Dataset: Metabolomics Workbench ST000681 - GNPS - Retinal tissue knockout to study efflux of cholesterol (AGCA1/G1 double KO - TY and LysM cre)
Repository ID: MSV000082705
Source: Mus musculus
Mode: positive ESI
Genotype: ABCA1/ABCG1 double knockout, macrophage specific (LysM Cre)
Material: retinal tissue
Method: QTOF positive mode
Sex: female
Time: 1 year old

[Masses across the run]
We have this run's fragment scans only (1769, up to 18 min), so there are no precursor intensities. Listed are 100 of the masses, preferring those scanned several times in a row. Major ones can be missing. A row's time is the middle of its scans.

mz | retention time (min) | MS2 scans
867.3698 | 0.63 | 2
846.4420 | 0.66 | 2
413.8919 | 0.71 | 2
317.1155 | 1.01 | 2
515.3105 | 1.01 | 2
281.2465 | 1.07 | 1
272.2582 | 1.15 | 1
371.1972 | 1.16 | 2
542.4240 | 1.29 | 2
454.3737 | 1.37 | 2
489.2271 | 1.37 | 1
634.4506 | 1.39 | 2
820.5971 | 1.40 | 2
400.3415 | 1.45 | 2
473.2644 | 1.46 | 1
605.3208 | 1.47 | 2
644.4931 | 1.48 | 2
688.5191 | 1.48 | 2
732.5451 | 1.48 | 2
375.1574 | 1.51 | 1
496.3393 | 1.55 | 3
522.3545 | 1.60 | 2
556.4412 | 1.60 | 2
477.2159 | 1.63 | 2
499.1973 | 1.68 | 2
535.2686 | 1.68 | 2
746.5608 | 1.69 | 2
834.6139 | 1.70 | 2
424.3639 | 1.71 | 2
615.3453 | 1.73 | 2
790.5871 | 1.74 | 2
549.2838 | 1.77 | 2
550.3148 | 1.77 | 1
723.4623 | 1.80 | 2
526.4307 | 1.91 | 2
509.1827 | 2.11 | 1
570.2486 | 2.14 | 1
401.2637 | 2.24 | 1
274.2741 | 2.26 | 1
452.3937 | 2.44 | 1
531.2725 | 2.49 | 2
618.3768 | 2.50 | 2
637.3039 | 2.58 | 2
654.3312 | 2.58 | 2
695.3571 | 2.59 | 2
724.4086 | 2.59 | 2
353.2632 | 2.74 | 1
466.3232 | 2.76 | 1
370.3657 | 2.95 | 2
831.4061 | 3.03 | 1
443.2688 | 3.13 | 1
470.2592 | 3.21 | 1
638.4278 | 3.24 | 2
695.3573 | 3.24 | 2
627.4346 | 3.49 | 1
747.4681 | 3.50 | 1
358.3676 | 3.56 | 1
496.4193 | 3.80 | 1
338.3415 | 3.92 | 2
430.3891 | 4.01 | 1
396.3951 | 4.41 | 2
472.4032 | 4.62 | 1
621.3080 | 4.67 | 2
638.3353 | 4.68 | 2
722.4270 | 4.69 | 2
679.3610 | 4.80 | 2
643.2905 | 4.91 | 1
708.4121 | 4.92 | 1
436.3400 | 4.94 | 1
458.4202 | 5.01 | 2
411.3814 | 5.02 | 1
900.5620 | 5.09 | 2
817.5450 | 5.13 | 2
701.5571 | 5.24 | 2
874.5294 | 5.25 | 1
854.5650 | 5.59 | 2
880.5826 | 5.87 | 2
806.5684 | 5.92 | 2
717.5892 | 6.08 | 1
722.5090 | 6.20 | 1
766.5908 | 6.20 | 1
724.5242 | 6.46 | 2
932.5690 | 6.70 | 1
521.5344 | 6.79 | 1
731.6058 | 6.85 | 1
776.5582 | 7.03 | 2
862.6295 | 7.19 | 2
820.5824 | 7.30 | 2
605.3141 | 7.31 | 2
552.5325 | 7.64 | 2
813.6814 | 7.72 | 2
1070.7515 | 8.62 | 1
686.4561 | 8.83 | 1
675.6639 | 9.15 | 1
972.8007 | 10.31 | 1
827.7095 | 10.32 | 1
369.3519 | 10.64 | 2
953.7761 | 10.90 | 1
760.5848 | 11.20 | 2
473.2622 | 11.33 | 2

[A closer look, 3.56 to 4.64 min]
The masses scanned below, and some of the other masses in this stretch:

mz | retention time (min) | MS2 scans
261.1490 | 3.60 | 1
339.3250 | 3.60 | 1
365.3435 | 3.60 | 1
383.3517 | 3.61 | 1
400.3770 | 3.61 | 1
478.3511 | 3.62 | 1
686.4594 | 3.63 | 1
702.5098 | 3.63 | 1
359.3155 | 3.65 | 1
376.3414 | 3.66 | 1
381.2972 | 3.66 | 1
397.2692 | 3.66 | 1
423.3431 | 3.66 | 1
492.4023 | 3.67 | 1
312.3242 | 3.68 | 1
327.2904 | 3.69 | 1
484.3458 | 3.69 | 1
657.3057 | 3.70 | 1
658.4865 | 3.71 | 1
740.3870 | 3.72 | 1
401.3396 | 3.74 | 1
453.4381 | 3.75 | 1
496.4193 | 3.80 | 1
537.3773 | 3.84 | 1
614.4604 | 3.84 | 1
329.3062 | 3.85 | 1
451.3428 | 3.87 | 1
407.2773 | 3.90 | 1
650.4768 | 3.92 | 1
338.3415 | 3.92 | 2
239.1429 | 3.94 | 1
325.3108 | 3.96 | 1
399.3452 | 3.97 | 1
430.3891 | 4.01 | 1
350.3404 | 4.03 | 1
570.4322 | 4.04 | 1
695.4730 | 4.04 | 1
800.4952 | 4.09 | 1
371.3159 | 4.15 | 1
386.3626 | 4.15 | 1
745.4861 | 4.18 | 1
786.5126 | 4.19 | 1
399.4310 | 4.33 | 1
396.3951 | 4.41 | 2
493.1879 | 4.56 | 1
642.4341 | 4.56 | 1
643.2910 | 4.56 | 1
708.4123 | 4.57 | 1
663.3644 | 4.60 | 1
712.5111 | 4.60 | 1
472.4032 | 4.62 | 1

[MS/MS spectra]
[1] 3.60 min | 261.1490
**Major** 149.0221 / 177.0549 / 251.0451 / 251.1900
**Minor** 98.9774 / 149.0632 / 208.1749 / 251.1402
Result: Best ion formula, uncertain: C16H21O3+. This scan alone may not settle the call.

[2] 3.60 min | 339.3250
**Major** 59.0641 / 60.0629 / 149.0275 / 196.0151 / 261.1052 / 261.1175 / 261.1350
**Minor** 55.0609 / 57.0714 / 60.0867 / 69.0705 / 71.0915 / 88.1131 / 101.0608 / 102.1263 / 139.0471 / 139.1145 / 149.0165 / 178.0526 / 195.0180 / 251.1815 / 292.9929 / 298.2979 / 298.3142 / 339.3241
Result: Low-mass fragments fit 101.0608 C5H9O2+, 88.1131 C5H14N+, 69.0705 C5H9+.

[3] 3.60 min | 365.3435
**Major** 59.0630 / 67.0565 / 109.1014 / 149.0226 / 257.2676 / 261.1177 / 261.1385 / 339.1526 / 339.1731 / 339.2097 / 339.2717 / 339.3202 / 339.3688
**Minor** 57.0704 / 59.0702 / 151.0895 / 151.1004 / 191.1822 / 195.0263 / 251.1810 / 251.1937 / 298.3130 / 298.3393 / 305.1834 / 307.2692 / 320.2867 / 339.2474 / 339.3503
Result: Low-mass fragments fit 109.1014 C8H13+, 57.0704 C4H9+.

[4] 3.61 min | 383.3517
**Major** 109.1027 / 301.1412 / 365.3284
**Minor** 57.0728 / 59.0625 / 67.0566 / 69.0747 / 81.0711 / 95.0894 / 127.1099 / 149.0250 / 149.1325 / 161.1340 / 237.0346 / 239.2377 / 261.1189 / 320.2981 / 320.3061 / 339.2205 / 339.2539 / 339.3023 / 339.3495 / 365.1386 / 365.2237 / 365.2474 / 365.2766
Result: Best ion formula, uncertain: C24H47O3+.

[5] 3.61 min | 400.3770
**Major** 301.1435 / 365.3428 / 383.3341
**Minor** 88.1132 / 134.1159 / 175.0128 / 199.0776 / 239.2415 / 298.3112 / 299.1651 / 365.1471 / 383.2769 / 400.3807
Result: Best ion formula, uncertain: C24H50NO3+. Some main peaks are unassigned, so the spectrum may be mixed.

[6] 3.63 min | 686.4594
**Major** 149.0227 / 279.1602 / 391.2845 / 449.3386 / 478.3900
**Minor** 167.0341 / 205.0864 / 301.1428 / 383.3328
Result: Best ion formula, uncertain: C40H64NO8+. Another ion of the same compound would help confirm this. Confidence 0.66.
Peak assignments: 478.3900 = C29H52NO4+ | 391.2845 = C24H39O4+ | 383.3328 = C27H43O+ | 301.1428 = C18H21O4+ | 279.1602 = C16H23O4+ | 205.0864 = C12H13O3+ | 167.0341 = C8H7O4+

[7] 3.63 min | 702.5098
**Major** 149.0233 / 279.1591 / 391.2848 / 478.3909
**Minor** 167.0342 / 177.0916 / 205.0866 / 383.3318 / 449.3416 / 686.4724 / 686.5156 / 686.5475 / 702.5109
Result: Candidate ion formulas, none certain: C45H68NO5+ 0.11.

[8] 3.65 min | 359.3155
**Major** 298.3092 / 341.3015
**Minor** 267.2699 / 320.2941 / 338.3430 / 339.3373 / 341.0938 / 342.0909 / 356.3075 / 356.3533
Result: The ion is C21H43O4+. This scan alone may not settle the call.

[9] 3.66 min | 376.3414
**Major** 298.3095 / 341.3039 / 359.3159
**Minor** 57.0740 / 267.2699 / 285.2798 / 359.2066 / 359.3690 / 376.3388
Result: Best ion formula, uncertain: C21H46NO4+. This scan alone may not settle the call.

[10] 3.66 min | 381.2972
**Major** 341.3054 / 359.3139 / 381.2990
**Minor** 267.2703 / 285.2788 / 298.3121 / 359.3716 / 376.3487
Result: Tentatively the lipid MG 18:0 (C21H42O4, [M+Na]+). Another ion of the same compound would help confirm this. Confidence 0.53.
Peak assignments: 381.2990 = C21H42NaO4+ (precursor) | 341.3054 = C21H41O3+ loss of HNaO | 285.2788 = C18H37O2+ loss of C3H5NaO2 | 267.2703 = C18H35O+

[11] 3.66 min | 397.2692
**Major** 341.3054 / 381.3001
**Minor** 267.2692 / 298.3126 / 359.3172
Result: Comes out with scan 10, and together they fit one molecule, C21H42O4, as [M+Na]+ there and [M+K]+ here. So this ion is probably C21H42KO4+.

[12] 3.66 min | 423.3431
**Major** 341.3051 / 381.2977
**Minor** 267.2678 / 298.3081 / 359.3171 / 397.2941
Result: Best ion formula, uncertain: C24H48NaO4+. Confidence 0.63.
Peak assignments: 381.2977 = C21H42NaO4+ loss of C3H6 | 359.3171 = C21H43O4+ loss of C3H5Na | 341.3051 = C21H41O3+ loss of C3H7NaO | 267.2678 = C18H35O+

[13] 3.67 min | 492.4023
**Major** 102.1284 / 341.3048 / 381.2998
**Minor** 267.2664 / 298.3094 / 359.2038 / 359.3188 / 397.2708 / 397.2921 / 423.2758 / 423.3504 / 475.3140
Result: Best ion formula, uncertain: C30H54NO4+. Confidence 0.81.
Peak assignments: 381.2998 = C23H41O4+ | 341.3048 = C21H41O3+ | 102.1284 = C6H16N+

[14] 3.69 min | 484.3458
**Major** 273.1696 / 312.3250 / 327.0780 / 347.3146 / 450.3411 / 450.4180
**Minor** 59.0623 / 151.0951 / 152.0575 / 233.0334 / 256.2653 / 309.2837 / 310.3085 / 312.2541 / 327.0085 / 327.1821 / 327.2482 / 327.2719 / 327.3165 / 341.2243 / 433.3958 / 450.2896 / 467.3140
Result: Best ion formula, uncertain: C27H50NO4S+.

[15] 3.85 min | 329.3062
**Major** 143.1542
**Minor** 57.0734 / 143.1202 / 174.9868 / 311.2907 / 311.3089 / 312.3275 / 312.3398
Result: Best ion formula, uncertain: C20H41O3+. This scan alone may not settle the call. Some main peaks are unassigned, so the spectrum may be mixed.

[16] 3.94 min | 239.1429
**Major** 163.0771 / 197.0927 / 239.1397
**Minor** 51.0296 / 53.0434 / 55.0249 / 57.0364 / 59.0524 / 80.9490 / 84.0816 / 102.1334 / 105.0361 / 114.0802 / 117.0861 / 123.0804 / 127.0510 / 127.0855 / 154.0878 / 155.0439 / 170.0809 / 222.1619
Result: No confident match or formula.

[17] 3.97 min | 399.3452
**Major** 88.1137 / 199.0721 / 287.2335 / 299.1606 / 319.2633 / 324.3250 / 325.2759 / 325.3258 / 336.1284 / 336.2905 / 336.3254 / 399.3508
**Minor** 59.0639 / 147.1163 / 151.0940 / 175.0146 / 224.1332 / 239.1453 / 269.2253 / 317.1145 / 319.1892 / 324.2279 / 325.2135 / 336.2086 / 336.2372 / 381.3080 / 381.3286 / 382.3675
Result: Best ion formula, uncertain: C24H47O4+. This spectrum alone may not be enough to confirm it.

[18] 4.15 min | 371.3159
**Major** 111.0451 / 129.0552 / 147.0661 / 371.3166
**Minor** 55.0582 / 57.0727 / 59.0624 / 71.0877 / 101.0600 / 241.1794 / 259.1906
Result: Putatively Di(2-ethylhexyl) adipate (C22H42O4, [M+H]+): CCCCC(CC)COC(=O)CCCCC(=O)OCC(CC)CCCC Isomers are not excluded.
Peak assignments: 371.3166 = C22H43O4+ (precursor) | 259.1906 = C14H27O4+ | 241.1794 = C14H25O3+ | 147.0661 = C6H11O4+ | 129.0552 = C6H9O3+ | 111.0451 = C6H7O2+ | 101.0600 = C5H9O2+

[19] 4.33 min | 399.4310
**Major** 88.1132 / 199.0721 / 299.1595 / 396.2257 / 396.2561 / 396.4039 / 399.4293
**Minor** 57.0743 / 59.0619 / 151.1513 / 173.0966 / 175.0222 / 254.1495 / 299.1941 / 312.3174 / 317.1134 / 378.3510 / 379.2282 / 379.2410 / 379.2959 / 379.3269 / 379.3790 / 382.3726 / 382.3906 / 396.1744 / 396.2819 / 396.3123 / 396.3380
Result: Low-mass fragments fit 88.1132 C5H14N+.

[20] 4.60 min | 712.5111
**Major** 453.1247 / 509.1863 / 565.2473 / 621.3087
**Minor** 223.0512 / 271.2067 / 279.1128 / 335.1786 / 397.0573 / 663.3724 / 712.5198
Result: Best ion formula, uncertain: C36H75NO10P+. Some main peaks are unassigned, so the spectrum may be mixed.

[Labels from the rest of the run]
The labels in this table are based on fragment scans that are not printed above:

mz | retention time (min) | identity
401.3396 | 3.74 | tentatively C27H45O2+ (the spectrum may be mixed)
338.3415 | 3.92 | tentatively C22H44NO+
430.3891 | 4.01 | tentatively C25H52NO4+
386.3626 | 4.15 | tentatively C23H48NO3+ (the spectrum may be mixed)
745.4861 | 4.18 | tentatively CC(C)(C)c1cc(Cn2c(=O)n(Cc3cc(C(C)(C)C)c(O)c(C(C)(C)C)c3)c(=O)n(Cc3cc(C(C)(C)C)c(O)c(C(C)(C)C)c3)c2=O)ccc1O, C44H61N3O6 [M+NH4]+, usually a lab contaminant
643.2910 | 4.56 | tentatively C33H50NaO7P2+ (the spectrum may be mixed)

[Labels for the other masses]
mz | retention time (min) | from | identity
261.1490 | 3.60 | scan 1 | tentatively C16H21O3+
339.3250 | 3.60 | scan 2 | unknown
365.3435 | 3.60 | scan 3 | unknown
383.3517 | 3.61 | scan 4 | tentatively C24H47O3+
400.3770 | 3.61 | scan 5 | tentatively C24H50NO3+ (the spectrum may be mixed)
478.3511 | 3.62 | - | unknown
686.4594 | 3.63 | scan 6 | tentatively C40H64NO8+
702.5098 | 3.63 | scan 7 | unknown
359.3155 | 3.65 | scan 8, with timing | probably [M+H]+ of the molecule that gives 381.2972 (tentatively MG 18:0)
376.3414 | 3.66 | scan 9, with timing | probably [M+NH4]+ of the molecule that gives 381.2972 (tentatively MG 18:0)
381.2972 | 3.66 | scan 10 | tentatively MG 18:0, C21H42O4 [M+Na]+
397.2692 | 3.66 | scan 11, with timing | probably [M+K]+ of the molecule that gives 381.2972 (tentatively MG 18:0)
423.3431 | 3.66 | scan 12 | tentatively C24H48NaO4+
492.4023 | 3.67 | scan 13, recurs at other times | tentatively C30H54NO4+ (perhaps background, or a peak's tail)
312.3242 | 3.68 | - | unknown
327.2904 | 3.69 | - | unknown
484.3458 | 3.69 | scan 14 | tentatively C27H50NO4S+
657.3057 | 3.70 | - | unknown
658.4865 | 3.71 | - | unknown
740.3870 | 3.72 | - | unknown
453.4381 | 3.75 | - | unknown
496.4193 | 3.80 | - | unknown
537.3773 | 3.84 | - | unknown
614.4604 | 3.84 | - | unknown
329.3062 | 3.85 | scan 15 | tentatively C20H41O3+ (the spectrum may be mixed)
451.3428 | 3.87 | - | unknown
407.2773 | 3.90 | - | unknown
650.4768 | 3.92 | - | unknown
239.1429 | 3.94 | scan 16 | unknown
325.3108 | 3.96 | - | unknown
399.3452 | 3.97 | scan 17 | tentatively C24H47O4+
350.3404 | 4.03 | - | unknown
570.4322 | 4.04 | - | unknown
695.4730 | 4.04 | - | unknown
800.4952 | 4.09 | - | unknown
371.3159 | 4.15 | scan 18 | putatively Di(2-ethylhexyl) adipate, C22H42O4 [M+H]+, usually a lab contaminant
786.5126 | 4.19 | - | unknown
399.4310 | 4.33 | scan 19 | unknown
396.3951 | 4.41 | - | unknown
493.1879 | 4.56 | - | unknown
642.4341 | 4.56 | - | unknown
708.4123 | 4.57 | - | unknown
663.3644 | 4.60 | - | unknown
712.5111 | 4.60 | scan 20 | tentatively C36H75NO10P+ (the spectrum may be mixed)
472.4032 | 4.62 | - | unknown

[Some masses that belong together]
- At 3.66 min, 4 masses probably come from one molecule, tentatively MG 18:0 (C21H42O4): 381.2972 [M+Na]+, 359.3155 [M+H]+, 376.3414 [M+NH4]+ and 397.2692 [M+K]+.